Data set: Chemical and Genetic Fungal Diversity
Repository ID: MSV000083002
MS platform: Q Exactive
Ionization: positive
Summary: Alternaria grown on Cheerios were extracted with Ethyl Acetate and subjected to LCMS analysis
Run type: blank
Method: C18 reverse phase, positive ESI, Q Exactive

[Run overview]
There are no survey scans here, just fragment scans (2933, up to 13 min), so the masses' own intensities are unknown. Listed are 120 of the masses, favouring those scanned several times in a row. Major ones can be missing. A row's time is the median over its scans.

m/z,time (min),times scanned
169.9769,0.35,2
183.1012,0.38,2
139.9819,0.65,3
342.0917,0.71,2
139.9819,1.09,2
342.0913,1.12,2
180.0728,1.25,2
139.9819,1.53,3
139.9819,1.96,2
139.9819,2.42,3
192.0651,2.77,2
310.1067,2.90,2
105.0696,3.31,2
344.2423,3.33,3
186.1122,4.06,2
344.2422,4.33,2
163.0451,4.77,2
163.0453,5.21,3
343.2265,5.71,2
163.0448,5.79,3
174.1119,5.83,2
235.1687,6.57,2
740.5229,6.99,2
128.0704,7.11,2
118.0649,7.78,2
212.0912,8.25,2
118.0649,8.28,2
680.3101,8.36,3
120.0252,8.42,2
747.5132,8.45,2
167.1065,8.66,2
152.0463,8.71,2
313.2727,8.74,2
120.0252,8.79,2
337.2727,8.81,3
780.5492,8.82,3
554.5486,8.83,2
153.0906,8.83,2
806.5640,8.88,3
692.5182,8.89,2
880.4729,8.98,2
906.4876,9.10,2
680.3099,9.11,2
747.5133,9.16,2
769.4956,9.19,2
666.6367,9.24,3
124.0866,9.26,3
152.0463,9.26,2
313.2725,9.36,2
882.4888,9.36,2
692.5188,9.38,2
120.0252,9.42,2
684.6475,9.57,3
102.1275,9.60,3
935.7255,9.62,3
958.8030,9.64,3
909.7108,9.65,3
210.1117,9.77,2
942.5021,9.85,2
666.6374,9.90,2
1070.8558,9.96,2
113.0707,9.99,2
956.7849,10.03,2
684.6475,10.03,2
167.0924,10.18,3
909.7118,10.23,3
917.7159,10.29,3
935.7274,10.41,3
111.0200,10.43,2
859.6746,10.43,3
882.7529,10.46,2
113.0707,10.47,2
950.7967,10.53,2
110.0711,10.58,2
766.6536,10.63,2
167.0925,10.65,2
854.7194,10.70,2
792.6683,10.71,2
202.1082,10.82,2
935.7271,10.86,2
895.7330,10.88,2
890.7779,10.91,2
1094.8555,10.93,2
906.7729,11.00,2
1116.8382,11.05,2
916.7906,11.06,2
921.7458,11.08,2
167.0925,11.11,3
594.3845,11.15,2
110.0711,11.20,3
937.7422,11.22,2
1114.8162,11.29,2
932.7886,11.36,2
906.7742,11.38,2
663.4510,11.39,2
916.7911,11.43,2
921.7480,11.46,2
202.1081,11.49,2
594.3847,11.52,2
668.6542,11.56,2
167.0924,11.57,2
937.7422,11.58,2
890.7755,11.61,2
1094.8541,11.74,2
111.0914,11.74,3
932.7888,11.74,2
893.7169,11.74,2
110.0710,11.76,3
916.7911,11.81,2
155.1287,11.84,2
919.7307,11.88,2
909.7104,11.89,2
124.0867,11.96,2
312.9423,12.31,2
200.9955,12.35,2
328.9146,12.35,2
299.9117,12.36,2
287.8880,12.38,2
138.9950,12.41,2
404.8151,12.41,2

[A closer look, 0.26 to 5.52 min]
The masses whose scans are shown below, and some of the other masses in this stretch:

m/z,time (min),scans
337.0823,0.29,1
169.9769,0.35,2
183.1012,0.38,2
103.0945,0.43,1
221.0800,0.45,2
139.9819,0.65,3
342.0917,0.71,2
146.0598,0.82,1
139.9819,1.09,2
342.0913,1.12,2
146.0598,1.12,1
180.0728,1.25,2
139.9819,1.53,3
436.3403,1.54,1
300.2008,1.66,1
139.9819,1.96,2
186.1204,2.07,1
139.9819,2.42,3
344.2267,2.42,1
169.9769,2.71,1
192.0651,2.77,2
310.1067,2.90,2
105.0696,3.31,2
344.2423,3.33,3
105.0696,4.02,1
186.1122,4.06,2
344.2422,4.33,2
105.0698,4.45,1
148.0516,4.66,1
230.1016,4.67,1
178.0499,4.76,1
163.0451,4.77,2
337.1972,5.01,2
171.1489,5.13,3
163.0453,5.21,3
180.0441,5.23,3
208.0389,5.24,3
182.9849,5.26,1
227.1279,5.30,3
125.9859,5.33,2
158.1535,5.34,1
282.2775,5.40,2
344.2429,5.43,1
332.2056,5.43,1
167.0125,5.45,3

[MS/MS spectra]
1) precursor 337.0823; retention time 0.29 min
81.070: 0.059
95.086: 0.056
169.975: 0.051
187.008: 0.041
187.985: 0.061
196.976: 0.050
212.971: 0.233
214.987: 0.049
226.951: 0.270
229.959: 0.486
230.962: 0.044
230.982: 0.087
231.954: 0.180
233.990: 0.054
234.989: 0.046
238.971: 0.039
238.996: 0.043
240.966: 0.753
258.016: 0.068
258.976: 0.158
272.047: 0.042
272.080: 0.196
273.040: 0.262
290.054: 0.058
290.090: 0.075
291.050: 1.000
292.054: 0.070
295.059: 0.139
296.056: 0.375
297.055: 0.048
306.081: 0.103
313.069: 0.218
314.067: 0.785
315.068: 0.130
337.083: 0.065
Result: By mass alone: 95.086 C7H11+, 81.070 C6H9+.

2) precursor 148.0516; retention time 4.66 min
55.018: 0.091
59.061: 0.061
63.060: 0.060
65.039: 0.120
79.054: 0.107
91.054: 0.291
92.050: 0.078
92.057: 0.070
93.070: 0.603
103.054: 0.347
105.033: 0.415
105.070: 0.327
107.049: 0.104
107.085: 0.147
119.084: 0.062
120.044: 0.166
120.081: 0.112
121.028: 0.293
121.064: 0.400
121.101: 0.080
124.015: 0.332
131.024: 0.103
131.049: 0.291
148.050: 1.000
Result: By mass alone: 107.049 C7H7O+, 103.054 C8H7+, 92.050 C6H6N+, 91.054 C7H7+, 79.054 C6H7+, 65.039 C5H5+, 55.018 C3H3O+. Possible markers: 91.054 (benzyl or tropylium).

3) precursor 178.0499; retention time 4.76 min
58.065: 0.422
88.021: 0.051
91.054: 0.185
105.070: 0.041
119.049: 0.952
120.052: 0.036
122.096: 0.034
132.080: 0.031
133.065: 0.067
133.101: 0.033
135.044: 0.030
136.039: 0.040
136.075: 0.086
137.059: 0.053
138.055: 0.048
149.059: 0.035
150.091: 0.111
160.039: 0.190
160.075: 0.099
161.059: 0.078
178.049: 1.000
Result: Best ion formula, uncertain: C9H8NO3+. The call may need more than this one scan.
Assigned peaks: 91.054: C7H7+ | 119.049: C8H7O+ | 136.039: C7H6NO2+ | 160.039: C9H6NO2+ | 178.049: precursor

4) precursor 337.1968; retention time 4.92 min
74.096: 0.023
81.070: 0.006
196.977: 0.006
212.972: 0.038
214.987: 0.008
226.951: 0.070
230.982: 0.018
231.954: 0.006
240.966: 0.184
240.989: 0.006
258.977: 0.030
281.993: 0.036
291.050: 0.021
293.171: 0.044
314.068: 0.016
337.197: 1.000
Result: Best ion formula, uncertain: C17H30NaO5+. A better scan would help confirm this.

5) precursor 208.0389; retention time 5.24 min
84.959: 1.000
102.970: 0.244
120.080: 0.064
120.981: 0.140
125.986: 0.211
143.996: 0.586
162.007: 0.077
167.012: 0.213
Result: Reads as calcium adduct ion (CaC7H10N3O2+). A better scan would help confirm this.

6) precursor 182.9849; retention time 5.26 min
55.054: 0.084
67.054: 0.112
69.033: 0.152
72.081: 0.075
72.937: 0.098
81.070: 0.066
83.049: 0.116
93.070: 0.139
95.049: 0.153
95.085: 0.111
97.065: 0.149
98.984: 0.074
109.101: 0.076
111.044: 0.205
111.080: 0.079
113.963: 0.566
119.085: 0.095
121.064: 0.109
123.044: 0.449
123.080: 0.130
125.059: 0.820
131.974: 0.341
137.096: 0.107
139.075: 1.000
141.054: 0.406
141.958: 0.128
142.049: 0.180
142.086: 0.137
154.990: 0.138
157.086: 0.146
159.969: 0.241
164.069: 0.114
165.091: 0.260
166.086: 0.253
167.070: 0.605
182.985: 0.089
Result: Reads as iron adduct ion (FeC5H7N2O2+).

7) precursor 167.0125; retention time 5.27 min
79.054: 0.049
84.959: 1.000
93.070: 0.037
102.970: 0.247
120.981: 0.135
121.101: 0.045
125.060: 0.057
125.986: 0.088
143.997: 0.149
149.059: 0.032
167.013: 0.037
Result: Reads as inorganic or metal-containing ion.

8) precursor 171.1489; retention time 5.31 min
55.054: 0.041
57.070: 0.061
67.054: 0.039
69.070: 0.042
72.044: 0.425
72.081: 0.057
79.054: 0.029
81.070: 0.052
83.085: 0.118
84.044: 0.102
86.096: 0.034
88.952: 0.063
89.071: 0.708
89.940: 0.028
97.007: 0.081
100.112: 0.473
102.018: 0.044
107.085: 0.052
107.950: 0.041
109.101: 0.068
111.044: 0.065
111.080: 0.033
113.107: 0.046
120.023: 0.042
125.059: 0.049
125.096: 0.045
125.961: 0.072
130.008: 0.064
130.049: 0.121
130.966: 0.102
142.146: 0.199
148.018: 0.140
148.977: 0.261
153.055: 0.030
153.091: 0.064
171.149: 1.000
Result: C9H19N2O+; most likely C9H18N2O as [M+H]+. No structure assigned.
Assigned peaks: 55.054: C4H7+ | 57.070: C4H9+ | 67.054: C5H7+ | 69.070: C5H9+ | 72.044: C3H6NO+ | 72.081: C4H10N+ | 79.054: C6H7+ | 81.070: C6H9+ | 83.085: C6H11+ | 84.044: C4H6NO+ | 86.096: C5H12N+ | 89.071: C3H9N2O+ | 100.112: C6H14N+ | 107.085: C8H11+ | 109.101: C8H13+ | 111.080: C7H11O+ | 113.107: C6H13N2+ | 125.096: C8H13O+ | 171.149: precursor

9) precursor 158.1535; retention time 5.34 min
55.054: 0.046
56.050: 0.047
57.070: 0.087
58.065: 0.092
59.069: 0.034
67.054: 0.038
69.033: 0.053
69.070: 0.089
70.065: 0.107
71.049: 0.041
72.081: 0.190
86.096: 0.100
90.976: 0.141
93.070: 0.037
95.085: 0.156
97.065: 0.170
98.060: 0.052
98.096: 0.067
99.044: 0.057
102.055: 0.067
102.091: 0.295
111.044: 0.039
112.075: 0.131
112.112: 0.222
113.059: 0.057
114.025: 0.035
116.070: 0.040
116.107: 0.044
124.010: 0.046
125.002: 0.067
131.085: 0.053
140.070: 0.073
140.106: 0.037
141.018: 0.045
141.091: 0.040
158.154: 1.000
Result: C9H20NO+; most likely C9H19NO as [M+H]+. No structure assigned.
Assigned peaks: 55.054: C4H7+ | 56.050: C3H6N+ | 57.070: C4H9+ | 58.065: C3H8N+ | 67.054: C5H7+ | 69.033: C4H5O+ | 69.070: C5H9+ | 70.065: C4H8N+ | 71.049: C4H7O+ | 72.081: C4H10N+ | 86.096: C5H12N+ | 95.085: C7H11+ | 98.096: C6H12N+ | 102.091: C5H12NO+ | 112.112: C7H14N+ | 116.107: C6H14NO+ | 158.154: precursor

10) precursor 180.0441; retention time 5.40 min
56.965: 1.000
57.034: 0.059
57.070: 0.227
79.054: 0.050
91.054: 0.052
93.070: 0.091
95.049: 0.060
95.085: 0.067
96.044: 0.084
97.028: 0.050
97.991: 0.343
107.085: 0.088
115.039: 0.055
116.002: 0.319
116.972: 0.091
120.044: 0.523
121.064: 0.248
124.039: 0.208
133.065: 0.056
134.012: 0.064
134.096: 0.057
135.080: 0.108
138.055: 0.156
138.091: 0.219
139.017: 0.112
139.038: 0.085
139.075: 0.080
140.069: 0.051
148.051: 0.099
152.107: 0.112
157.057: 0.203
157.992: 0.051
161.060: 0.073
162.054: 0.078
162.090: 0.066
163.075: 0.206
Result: Reads as calcium adduct ion (CaC6H10N3O+). A better scan would help confirm this.

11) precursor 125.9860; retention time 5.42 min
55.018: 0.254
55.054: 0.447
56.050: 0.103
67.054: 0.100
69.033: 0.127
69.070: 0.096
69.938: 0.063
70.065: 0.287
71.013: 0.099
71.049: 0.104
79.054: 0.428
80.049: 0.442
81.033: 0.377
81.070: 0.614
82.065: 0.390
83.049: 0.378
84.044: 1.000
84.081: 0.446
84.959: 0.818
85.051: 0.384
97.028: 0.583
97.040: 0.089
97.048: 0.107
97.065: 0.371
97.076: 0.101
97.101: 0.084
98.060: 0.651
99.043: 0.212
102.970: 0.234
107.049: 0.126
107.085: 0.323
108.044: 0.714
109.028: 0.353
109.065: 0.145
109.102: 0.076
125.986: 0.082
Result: Unknown.

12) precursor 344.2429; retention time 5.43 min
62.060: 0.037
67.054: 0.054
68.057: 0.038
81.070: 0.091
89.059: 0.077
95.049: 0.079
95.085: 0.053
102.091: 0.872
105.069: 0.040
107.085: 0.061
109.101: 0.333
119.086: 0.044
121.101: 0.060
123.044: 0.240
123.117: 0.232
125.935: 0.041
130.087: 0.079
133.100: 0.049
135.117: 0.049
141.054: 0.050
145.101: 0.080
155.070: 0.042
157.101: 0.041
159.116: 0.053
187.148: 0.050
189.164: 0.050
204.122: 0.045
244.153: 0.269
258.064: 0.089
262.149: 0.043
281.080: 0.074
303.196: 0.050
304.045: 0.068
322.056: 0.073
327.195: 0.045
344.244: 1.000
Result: Best ion formula, uncertain: C18H34NO5+.
Assigned peaks: 62.060: C2H8NO+ | 67.054: C5H7+ | 81.070: C6H9+ | 95.049: C6H7O+ | 95.085: C7H11+ | 102.091: C5H12NO+ | 105.069: C8H9+ | 107.085: C8H11+ | 109.101: C8H13+ | 121.101: C9H13+ | 123.044: C7H7O2+ | 123.117: C9H15+ | 130.087: C6H12NO2+ | 133.100: C10H13+ | 135.117: C10H15+ | 141.054: C7H9O3+ | 145.101: C11H13+ | 155.070: C8H11O3+ | 157.101: C12H13+ | 159.116: C12H15+ | 187.148: C14H19+ | 189.164: C14H21+ | 204.122: C9H18NO4+ | 244.153: C12H22NO4+ | 344.244: precursor

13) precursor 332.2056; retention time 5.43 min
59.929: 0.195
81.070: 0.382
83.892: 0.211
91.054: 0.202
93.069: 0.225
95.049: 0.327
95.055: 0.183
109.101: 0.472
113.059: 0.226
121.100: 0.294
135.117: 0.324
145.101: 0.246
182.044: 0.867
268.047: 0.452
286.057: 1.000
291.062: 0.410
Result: By mass alone: 145.101 C11H13+, 135.117 C10H15+, 121.100 C9H13+, 109.101 C8H13+, 95.049 C6H7O+, 93.069 C7H9+, 91.054 C7H7+, 81.070 C6H9+. Possible markers: 91.054 (benzyl or tropylium).

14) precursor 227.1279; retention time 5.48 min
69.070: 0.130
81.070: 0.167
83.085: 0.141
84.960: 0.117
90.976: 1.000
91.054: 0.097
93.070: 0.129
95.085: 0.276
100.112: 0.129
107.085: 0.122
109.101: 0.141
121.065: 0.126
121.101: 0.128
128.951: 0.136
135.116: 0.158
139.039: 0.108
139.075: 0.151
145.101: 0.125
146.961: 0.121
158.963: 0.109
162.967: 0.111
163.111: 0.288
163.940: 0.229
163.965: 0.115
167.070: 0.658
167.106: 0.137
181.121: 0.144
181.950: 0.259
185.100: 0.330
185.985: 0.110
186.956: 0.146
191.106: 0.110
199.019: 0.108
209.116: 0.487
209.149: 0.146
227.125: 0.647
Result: Losses from the precursor: H2O to 209.116, CH2O2 + H2O to 163.111, C5H8O4 to 95.085, C6H10O4 to 81.070. By mass alone: 163.111 C11H15O+, 139.039 C7H7O3+, 135.116 C10H15+, 121.101 C9H13+, 121.065 C8H9O+, 109.101 C8H13+, 107.085 C8H11+, 95.085 C7H11+, 93.070 C7H9+, 91.054 C7H7+, 83.085 C6H11+, 81.070 C6H9+, 69.070 C5H9+.

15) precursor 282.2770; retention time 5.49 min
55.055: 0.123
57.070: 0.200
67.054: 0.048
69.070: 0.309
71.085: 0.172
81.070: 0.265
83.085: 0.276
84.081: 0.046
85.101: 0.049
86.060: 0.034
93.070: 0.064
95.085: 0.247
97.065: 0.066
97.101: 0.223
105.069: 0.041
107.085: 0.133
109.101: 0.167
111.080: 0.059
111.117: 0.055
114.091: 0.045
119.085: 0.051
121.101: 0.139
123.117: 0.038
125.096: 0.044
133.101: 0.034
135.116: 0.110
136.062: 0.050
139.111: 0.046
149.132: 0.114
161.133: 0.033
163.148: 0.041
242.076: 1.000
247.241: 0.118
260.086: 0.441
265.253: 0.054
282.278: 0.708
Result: Ion formula C18H36NO+; adduct and structure open. Likely class: Fatty Acyls.
Assigned peaks: 55.055: C4H7+ | 57.070: C4H9+ | 67.054: C5H7+ | 69.070: C5H9+ | 71.085: C5H11+ | 81.070: C6H9+ | 83.085: C6H11+ | 84.081: C5H10N+ | 85.101: C6H13+ | 93.070: C7H9+ | 95.085: C7H11+ | 97.065: C6H9O+ | 97.101: C7H13+ | 105.069: C8H9+ | 107.085: C8H11+ | 109.101: C8H13+ | 111.080: C7H11O+ | 111.117: C8H15+ | 114.091: C6H12NO+ | 119.085: C9H11+ | 121.101: C9H13+ | 125.096: C8H13O+ | 135.116: C10H15+ | 139.111: C9H15O+ | 149.132: C11H17+ | 247.241: C18H31+ | 282.278: precursor

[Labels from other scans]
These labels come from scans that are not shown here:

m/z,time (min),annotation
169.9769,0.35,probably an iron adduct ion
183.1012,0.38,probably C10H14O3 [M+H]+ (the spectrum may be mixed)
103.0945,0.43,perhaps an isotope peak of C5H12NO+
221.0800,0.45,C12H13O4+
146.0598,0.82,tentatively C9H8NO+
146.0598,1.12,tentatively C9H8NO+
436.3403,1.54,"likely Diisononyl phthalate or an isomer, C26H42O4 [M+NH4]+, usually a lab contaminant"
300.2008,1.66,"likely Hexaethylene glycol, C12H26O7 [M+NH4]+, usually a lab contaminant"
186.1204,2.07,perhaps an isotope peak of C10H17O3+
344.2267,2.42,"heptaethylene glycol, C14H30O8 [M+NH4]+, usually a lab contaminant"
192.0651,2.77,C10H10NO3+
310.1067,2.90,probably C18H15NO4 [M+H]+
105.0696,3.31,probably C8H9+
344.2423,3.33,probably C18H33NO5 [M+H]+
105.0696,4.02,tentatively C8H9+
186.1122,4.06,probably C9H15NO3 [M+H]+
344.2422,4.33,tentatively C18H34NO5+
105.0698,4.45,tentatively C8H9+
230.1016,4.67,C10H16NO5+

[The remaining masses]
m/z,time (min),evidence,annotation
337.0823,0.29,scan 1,no label
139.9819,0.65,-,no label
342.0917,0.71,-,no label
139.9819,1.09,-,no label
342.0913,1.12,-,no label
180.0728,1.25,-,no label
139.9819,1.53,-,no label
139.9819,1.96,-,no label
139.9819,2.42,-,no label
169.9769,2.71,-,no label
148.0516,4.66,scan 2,no label
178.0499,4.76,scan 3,tentatively C9H8NO3+
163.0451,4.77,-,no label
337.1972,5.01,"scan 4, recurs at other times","tentatively C17H30NaO5+ (perhaps background, or a peak's tail)"
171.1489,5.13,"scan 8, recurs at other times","probably C9H18N2O [M+H]+ (perhaps background, or a peak's tail)"
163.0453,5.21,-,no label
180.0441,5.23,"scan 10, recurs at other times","probably a calcium adduct ion (perhaps background, or a peak's tail)"
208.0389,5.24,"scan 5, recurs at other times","probably a calcium adduct ion (perhaps background, or a peak's tail)"
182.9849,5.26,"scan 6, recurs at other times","probably an iron adduct ion (perhaps background, or a peak's tail)"
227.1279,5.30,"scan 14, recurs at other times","no label (perhaps background, or a peak's tail)"
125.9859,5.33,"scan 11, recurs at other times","no label (perhaps background, or a peak's tail)"
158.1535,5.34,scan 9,probably C9H19NO [M+H]+
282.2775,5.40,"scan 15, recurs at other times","C18H36NO+ (perhaps background, or a peak's tail)"
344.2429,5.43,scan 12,tentatively C18H34NO5+
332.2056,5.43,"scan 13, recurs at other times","no label (perhaps background, or a peak's tail)"
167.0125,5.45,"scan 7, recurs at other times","probably an inorganic or metal-containing ion (perhaps background, or a peak's tail)"